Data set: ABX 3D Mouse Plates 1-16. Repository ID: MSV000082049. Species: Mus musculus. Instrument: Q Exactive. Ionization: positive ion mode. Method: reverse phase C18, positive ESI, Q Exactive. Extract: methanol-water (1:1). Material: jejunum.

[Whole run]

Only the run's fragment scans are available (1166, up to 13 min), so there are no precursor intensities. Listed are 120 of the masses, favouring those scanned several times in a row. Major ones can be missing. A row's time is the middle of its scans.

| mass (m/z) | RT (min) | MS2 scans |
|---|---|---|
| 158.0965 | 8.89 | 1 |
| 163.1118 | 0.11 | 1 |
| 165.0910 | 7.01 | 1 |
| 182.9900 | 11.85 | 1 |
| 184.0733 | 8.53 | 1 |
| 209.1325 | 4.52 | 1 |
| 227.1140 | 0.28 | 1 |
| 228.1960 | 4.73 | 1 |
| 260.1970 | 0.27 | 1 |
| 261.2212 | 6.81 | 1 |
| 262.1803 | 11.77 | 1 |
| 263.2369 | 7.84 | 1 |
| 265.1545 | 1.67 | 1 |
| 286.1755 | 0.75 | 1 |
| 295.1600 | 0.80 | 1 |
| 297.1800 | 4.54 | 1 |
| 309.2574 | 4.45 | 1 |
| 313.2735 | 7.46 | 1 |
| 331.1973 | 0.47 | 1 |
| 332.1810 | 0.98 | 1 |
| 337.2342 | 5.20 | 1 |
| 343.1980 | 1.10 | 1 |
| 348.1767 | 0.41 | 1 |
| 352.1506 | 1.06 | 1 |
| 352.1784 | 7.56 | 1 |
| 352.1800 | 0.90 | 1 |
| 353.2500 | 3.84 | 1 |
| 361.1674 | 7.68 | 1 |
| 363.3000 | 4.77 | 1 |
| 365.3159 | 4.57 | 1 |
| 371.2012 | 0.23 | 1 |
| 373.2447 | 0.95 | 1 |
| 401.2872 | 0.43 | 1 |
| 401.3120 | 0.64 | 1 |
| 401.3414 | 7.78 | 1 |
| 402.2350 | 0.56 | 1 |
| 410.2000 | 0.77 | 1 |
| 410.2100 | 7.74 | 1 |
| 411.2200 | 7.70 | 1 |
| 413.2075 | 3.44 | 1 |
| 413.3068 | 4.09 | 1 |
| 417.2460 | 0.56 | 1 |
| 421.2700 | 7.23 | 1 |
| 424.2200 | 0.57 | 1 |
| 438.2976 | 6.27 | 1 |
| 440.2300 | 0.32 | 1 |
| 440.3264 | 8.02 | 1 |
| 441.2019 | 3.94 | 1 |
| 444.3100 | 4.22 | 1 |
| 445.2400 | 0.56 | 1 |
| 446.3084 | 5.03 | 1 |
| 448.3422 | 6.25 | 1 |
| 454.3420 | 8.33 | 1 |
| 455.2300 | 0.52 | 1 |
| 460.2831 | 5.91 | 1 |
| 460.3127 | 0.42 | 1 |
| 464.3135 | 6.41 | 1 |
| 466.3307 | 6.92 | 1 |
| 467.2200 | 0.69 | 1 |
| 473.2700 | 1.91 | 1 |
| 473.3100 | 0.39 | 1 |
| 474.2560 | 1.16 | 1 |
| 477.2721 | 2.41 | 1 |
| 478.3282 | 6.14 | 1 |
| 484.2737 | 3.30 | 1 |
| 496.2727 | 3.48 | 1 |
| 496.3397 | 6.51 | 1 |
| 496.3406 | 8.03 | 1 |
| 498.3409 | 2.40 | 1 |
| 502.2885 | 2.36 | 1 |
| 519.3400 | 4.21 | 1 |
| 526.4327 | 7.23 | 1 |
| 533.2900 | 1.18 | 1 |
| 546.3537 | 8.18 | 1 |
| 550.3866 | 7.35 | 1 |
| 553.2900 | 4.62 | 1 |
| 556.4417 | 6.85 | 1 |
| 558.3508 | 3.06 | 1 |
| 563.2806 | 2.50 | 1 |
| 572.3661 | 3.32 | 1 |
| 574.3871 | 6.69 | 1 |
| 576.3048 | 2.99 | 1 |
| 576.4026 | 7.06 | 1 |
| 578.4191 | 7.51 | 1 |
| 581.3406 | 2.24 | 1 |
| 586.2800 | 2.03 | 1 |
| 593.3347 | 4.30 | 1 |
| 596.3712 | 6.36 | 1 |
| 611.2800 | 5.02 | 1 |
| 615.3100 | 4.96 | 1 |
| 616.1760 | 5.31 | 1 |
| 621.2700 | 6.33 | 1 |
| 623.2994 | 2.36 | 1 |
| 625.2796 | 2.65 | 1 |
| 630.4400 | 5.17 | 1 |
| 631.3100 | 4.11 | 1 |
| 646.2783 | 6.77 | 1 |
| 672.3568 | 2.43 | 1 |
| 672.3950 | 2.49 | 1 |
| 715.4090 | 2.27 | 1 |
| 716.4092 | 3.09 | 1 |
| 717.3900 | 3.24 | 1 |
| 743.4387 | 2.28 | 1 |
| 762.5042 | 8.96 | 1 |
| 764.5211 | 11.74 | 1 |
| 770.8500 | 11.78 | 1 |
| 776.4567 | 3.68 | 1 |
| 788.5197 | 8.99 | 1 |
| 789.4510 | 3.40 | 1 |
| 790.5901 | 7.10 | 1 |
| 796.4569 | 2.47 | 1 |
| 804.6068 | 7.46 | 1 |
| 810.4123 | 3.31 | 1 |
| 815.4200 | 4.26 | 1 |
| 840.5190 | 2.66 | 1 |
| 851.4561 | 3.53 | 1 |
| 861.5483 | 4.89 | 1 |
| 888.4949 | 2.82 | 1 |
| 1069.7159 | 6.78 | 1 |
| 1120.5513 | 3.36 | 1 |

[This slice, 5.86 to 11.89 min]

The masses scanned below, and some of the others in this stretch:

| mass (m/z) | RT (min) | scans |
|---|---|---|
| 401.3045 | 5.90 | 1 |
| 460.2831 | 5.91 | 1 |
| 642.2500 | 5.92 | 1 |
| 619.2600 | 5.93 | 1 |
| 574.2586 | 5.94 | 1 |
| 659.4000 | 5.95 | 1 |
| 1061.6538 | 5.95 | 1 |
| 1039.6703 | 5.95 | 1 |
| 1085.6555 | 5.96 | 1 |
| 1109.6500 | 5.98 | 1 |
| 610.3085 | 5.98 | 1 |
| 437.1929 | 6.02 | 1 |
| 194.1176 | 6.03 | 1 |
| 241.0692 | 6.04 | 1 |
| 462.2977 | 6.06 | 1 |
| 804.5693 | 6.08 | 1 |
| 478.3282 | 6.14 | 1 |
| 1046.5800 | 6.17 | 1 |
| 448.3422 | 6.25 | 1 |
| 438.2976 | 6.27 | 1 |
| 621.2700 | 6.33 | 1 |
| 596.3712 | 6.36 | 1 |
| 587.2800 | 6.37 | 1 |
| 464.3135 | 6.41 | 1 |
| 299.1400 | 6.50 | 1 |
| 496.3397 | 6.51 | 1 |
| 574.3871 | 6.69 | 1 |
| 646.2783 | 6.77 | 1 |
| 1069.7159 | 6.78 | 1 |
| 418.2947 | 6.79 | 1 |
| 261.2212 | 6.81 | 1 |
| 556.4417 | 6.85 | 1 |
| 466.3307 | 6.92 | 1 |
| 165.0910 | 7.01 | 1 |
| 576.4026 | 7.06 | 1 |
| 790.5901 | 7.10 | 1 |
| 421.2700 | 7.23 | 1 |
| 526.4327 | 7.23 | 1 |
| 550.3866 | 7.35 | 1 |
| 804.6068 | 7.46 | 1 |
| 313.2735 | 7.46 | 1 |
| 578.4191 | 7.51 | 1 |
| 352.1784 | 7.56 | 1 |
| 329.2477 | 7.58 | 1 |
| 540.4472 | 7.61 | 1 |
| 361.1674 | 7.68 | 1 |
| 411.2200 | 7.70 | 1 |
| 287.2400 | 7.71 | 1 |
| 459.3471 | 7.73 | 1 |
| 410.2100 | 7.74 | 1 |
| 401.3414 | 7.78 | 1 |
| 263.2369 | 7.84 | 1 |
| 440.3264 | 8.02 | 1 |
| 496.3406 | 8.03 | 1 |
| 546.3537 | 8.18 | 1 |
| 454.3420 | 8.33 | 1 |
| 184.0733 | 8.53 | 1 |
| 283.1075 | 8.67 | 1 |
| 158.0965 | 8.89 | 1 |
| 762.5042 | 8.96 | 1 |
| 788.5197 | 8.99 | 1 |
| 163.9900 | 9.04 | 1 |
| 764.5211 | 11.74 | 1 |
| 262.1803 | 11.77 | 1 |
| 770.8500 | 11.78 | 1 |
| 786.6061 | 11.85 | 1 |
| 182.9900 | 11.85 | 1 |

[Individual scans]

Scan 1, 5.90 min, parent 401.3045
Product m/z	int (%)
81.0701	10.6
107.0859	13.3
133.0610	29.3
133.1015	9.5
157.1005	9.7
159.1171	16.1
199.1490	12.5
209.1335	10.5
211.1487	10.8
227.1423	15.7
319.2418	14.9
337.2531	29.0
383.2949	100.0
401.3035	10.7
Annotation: Ion formula C26H41O3+; adduct and structure open.
Assigned peaks:
  m/z 401.3035 C26H41O3+ (precursor)
  m/z 383.2949 C26H39O2+
  m/z 337.2531 C24H33O+
  m/z 319.2418 C24H31+
  m/z 227.1423 C16H19O+
  m/z 211.1487 C16H19+
  m/z 209.1335 C16H17+
  m/z 199.1490 C15H19+
  m/z 159.1171 C12H15+
  m/z 157.1005 C12H13+
  m/z 133.1015 C10H13+
  m/z 107.0859 C8H11+
  m/z 81.0701 C6H9+

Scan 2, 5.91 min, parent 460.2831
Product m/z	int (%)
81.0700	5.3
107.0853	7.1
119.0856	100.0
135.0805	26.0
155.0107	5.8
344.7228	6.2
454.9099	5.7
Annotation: By mass alone: 135.0805 C9H11O+, 119.0856 C9H11+, 107.0853 C8H11+, 81.0700 C6H9+. Candidate ion formulas, none certain: C23H43NO6P+ 0.17. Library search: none.

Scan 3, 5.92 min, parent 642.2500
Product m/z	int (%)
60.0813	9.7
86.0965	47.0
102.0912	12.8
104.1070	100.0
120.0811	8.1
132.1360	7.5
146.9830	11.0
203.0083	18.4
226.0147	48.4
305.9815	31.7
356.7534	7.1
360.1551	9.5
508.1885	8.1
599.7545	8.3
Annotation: By mass alone: 120.0811 C8H10N+, 104.1070 C5H14NO+, 102.0912 C5H12NO+, 86.0965 C5H12N+, 60.0813 C3H10N+. Possible markers: 104.1070 (choline), 86.0965 (leucine or isoleucine immonium). No confident formula. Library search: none.

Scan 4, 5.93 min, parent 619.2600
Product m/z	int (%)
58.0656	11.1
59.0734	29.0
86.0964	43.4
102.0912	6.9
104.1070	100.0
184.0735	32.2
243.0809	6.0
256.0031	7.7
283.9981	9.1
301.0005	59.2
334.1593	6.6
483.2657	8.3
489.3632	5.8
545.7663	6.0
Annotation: By mass alone: 104.1070 C5H14NO+, 102.0912 C5H12NO+, 86.0964 C5H12N+, 58.0656 C3H8N+. Possible markers: 104.1070 (choline). No confident formula. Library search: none.

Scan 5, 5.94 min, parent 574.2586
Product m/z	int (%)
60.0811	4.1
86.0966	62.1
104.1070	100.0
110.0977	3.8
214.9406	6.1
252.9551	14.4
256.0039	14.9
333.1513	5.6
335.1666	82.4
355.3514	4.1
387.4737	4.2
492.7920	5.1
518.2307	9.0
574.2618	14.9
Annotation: By mass alone: 104.1070 C5H14NO+, 86.0966 C5H12N+. Possible markers: 104.1070 (choline), 86.0966 (leucine or isoleucine immonium). No confident formula. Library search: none.

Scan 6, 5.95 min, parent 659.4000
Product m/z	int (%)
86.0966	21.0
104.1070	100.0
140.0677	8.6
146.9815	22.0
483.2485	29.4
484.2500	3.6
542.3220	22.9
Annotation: By mass alone: 104.1070 C5H14NO+, 86.0966 C5H12N+. Possible markers: 104.1070 (choline), 86.0966 (leucine or isoleucine immonium). No confident formula. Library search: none.

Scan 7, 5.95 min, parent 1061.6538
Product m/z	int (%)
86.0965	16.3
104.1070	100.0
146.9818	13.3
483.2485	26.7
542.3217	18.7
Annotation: Ion formula probably C52H100N2NaO14P2+.
Assigned peaks:
  m/z 146.9818 C2H5NaO4P+
  m/z 104.1070 C5H14NO+
  m/z 86.0965 C5H12N+

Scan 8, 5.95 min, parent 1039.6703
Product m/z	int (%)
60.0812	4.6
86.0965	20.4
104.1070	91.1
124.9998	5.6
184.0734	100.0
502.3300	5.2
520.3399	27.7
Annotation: Ion formula probably C52H101N2O14P2+. Likely class: Glycerophospholipids.
Assigned peaks:
  m/z 184.0734 C5H15NO4P+
  m/z 124.9998 C2H6O4P+
  m/z 104.1070 C5H14NO+
  m/z 86.0965 C5H12N+
  m/z 60.0812 C3H10N+

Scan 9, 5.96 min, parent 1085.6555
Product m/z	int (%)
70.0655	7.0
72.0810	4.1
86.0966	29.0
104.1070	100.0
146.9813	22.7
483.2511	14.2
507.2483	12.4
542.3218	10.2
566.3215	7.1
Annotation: Ion formula probably C54H100N2NaO14P2+.
Assigned peaks:
  m/z 146.9813 C2H5NaO4P+
  m/z 104.1070 C5H14NO+
  m/z 86.0966 C5H12N+
  m/z 72.0810 C4H10N+
  m/z 70.0655 C4H8N+

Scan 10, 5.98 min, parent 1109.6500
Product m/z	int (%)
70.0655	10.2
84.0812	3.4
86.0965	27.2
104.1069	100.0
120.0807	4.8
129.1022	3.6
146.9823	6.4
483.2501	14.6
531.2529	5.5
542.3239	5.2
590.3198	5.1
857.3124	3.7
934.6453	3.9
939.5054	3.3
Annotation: Ion formula probably C56H100N2NaO14P2+.
Assigned peaks:
  m/z 146.9823 C2H5NaO4P+
  m/z 120.0807 C8H10N+
  m/z 104.1069 C5H14NO+
  m/z 86.0965 C5H12N+
  m/z 70.0655 C4H8N+

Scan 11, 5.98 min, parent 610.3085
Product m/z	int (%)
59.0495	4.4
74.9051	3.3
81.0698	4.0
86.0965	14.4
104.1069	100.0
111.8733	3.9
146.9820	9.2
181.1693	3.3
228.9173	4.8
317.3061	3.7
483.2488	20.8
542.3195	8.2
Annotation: By mass alone: 104.1069 C5H14NO+, 86.0965 C5H12N+. Possible markers: 104.1069 (choline). No confident formula. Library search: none.

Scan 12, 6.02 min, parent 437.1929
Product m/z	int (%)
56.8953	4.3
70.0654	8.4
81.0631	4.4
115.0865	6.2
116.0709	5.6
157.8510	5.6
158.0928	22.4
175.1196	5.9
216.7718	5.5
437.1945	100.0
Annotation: By mass alone: 158.0928 C6H12N3O2+, 116.0709 C5H10NO2+, 115.0865 C5H11N2O+, 70.0654 C4H8N+. Possible markers: 70.0654 (proline immonium). Candidate ion formulas, none certain: C22H25N6O4+ 0.19. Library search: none.

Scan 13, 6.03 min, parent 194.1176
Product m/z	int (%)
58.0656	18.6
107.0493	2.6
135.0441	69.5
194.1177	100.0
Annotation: [M]+ of C11H16NO2; best candidate, uncertain: (4-carboxyphenyl)methyl-trimethylazanium, C[N+](C)(C)Cc1ccc(C(=O)O)cc1.
Assigned peaks:
  m/z 194.1177 C11H16NO2+ (precursor)
  m/z 135.0441 C8H7O2+
  m/z 58.0656 C3H8N+
Ranked candidates for C11H16NO2 [M]+:
  0.58 (4-carboxyphenyl)methyl-trimethylazanium, C[N+](C)(C)Cc1ccc(C(=O)O)cc1
  0.06 (3-carboxyphenyl)methyl-trimethylazanium, C[N+](C)(C)Cc1cccc(C(=O)O)c1
  0.36 something else

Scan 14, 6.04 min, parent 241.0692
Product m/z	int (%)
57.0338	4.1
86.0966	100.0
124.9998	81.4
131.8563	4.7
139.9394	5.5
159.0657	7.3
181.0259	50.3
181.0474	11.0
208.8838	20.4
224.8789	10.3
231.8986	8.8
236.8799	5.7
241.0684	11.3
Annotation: Precursor loses C2H4O2 to 181.0474. Candidate ion formulas, none certain: C5H14N4O5P+ 0.22. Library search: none.

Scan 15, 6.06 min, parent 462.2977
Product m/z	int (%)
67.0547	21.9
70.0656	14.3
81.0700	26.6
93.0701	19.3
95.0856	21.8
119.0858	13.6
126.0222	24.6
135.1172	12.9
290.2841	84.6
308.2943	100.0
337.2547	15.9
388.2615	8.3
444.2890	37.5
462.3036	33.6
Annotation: Likely the lipid LPE O-18:3 (C23H44NO6P, [M+H]+).
Assigned peaks:
  m/z 462.3036 C23H45NO6P+ (precursor)
  m/z 444.2890 C23H43NO5P+
  m/z 388.2615 C20H39NO4P+
  m/z 308.2943 C20H38NO+
  m/z 290.2841 C20H36N+
  m/z 135.1172 C10H15+
  m/z 119.0858 C9H11+
  m/z 95.0856 C7H11+
  m/z 93.0701 C7H9+
  m/z 81.0700 C6H9+
  m/z 70.0656 C4H8N+
  m/z 67.0547 C5H7+

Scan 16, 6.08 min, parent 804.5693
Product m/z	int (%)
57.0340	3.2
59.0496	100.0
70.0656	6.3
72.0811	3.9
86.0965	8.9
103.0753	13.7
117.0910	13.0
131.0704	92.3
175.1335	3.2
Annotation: Ion formula probably C39H82NO15+.
Assigned peaks:
  m/z 131.0704 C6H11O3+
  m/z 117.0910 C6H13O2+
  m/z 103.0753 C5H11O2+
  m/z 59.0496 C3H7O+
Ranked candidates for C39H78O15 [M+NH4]+:
  0.11 CC(O)COC(C)COC(C)COC(C)COC(C)COC(C)COC(C)COC(C)COC(C)COC(C)COC(C)COC(C)COC(C)C(=O)O (in silico)
  0.06 CC(O)COC(C)COC(C)COC(C)COC(C)COC(C)COC(C)COC(C)COC(C)COC(C)COC(C)COC(C)COCCC(=O)O
  0.83 something else

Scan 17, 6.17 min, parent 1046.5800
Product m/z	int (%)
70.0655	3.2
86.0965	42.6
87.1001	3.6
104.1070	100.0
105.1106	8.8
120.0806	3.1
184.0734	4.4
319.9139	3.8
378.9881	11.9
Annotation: By mass alone: 104.1070 C5H14NO+, 86.0965 C5H12N+. Possible markers: 104.1070 (choline). No confident formula. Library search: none.

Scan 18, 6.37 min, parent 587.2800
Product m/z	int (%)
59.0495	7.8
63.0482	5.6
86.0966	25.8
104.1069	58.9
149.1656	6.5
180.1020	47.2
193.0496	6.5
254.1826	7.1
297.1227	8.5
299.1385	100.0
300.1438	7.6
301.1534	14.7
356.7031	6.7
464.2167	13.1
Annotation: By mass alone: 104.1069 C5H14NO+, 86.0966 C5H12N+, 59.0495 C3H7O+. Possible markers: 104.1069 (choline), 86.0966 (leucine or isoleucine immonium). No confident formula. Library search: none.

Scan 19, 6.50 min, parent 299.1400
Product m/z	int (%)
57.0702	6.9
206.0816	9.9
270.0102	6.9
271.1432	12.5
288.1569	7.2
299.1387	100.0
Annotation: Ion formula probably C17H19N2O3+. Possibly formed in the source.

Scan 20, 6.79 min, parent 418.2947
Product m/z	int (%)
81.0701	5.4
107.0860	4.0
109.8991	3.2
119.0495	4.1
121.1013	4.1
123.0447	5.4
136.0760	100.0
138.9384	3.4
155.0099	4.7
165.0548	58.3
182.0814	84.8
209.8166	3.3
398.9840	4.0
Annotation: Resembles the [M+H]+ spectrum of Tyr-C15:0 (CCCCCCCCCCCCCCC(=O)NC(Cc1ccc(O)cc1)C(=O)O, m/z 406.2952); the precursor differs by +C. 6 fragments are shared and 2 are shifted. That gives C25H39NO4 ([M+H]+).
Assigned peaks:
  m/z 182.0814 C9H12NO3+
  m/z 165.0548 C9H9O3+
  m/z 136.0760 C8H10NO+
  m/z 123.0447 C7H7O2+
  m/z 121.1013 C9H13+
  m/z 119.0495 C8H7O+
  m/z 107.0860 C8H11+
  m/z 81.0701 C6H9+

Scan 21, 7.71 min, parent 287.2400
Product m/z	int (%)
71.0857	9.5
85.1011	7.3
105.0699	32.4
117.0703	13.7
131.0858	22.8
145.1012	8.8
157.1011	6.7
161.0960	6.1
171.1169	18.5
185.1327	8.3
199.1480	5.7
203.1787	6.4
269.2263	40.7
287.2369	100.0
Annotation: By mass alone: 85.1011 C6H13+, 71.0857 C5H11+. No confident formula. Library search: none.

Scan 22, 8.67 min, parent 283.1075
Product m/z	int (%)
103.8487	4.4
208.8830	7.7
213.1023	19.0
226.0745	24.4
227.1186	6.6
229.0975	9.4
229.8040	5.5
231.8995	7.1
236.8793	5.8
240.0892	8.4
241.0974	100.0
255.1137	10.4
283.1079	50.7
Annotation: Ion formula probably C16H15N2O3+. This spectrum alone may not be enough to confirm it.
Assigned peaks:
  m/z 283.1079 C16H15N2O3+ (precursor)
  m/z 255.1137 C15H15N2O2+
  m/z 241.0974 C14H13N2O2+
  m/z 229.0975 C13H13N2O2+
  m/z 227.1186 C14H15N2O+
  m/z 226.0745 C13H10N2O2+•
  m/z 213.1023 C13H13N2O+

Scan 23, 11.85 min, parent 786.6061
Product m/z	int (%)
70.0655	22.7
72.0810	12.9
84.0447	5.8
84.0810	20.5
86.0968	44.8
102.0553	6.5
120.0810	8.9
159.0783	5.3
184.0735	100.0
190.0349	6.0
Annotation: By mass alone: 120.0810 C8H10N+, 102.0553 C4H8NO2+, 86.0968 C5H12N+, 84.0810 C5H10N+, 84.0447 C4H6NO+, 72.0810 C4H10N+, 70.0655 C4H8N+. Possible markers: 84.0810 (lysine or pipecolate immonium), 70.0655 (proline immonium). No confident formula. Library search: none.

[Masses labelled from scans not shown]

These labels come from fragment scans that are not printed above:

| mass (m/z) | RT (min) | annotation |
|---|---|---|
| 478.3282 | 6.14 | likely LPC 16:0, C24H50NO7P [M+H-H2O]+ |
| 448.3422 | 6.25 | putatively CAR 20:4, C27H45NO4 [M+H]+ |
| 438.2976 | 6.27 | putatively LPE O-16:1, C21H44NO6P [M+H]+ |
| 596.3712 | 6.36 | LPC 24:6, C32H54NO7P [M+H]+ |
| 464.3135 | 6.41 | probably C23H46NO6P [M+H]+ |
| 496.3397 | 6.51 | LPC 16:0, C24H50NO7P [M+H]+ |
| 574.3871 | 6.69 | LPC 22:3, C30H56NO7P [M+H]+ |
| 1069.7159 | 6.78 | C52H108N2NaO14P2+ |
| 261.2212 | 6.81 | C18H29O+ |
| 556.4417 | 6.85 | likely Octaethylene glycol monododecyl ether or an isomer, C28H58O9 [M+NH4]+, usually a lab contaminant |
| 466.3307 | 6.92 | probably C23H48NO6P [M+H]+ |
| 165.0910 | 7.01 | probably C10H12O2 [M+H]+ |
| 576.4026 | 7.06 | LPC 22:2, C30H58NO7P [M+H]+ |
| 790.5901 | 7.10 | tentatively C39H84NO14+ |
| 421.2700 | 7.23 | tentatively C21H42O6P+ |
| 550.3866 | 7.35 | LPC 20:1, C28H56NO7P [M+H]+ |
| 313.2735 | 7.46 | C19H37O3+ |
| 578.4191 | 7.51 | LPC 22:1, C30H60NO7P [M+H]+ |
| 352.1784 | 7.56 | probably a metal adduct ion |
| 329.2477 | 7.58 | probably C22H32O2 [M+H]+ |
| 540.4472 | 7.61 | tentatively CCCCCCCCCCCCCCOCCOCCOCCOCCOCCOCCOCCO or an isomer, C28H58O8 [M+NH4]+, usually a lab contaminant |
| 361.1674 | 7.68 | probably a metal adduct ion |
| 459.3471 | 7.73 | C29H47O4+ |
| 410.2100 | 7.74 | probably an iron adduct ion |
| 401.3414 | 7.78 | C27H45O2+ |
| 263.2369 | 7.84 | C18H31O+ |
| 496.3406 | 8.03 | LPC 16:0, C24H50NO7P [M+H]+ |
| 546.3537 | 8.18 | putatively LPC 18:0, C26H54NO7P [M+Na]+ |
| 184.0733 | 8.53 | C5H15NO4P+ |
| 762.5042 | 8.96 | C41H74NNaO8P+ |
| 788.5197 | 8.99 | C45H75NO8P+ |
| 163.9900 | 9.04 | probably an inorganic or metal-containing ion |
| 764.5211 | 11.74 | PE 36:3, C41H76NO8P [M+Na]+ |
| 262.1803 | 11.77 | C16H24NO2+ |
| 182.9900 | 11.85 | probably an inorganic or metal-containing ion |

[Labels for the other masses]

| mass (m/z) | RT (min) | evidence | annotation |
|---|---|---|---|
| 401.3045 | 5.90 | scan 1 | C26H41O3+ |
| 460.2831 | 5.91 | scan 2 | unlabelled |
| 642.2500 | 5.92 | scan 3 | unlabelled |
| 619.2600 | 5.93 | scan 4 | unlabelled |
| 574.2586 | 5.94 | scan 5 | unlabelled |
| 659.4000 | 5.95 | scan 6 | unlabelled |
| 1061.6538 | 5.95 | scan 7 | tentatively C52H100N2NaO14P2+ |
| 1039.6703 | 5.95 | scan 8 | tentatively C52H101N2O14P2+ |
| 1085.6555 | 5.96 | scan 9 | tentatively C54H100N2NaO14P2+ |
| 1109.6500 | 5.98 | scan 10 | tentatively C56H100N2NaO14P2+ |
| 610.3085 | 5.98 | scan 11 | unlabelled |
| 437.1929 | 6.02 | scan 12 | unlabelled |
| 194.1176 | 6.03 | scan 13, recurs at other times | tentatively (4-carboxyphenyl)methyl-trimethylazanium, C11H16NO2 [M]+, usually a lab contaminant (perhaps background, or a peak's tail) |
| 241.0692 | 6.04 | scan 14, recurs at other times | unlabelled (perhaps background, or a peak's tail) |
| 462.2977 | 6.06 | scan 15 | likely LPE O-18:3, C23H44NO6P [M+H]+ |
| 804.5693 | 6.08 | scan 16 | tentatively C39H82NO15+ |
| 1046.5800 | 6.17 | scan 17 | unlabelled |
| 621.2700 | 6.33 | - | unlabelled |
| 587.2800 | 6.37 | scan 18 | unlabelled |
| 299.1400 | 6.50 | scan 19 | tentatively C17H19N2O3+ |
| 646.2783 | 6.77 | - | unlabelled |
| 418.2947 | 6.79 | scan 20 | probably C25H39NO4 [M+H]+ |
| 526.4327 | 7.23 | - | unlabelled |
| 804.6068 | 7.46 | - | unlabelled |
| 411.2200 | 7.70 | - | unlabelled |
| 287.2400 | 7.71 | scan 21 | unlabelled |
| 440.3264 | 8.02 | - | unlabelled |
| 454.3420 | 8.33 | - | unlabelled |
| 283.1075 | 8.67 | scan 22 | tentatively C16H15N2O3+ |
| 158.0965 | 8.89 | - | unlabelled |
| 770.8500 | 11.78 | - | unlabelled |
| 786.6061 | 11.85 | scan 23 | unlabelled |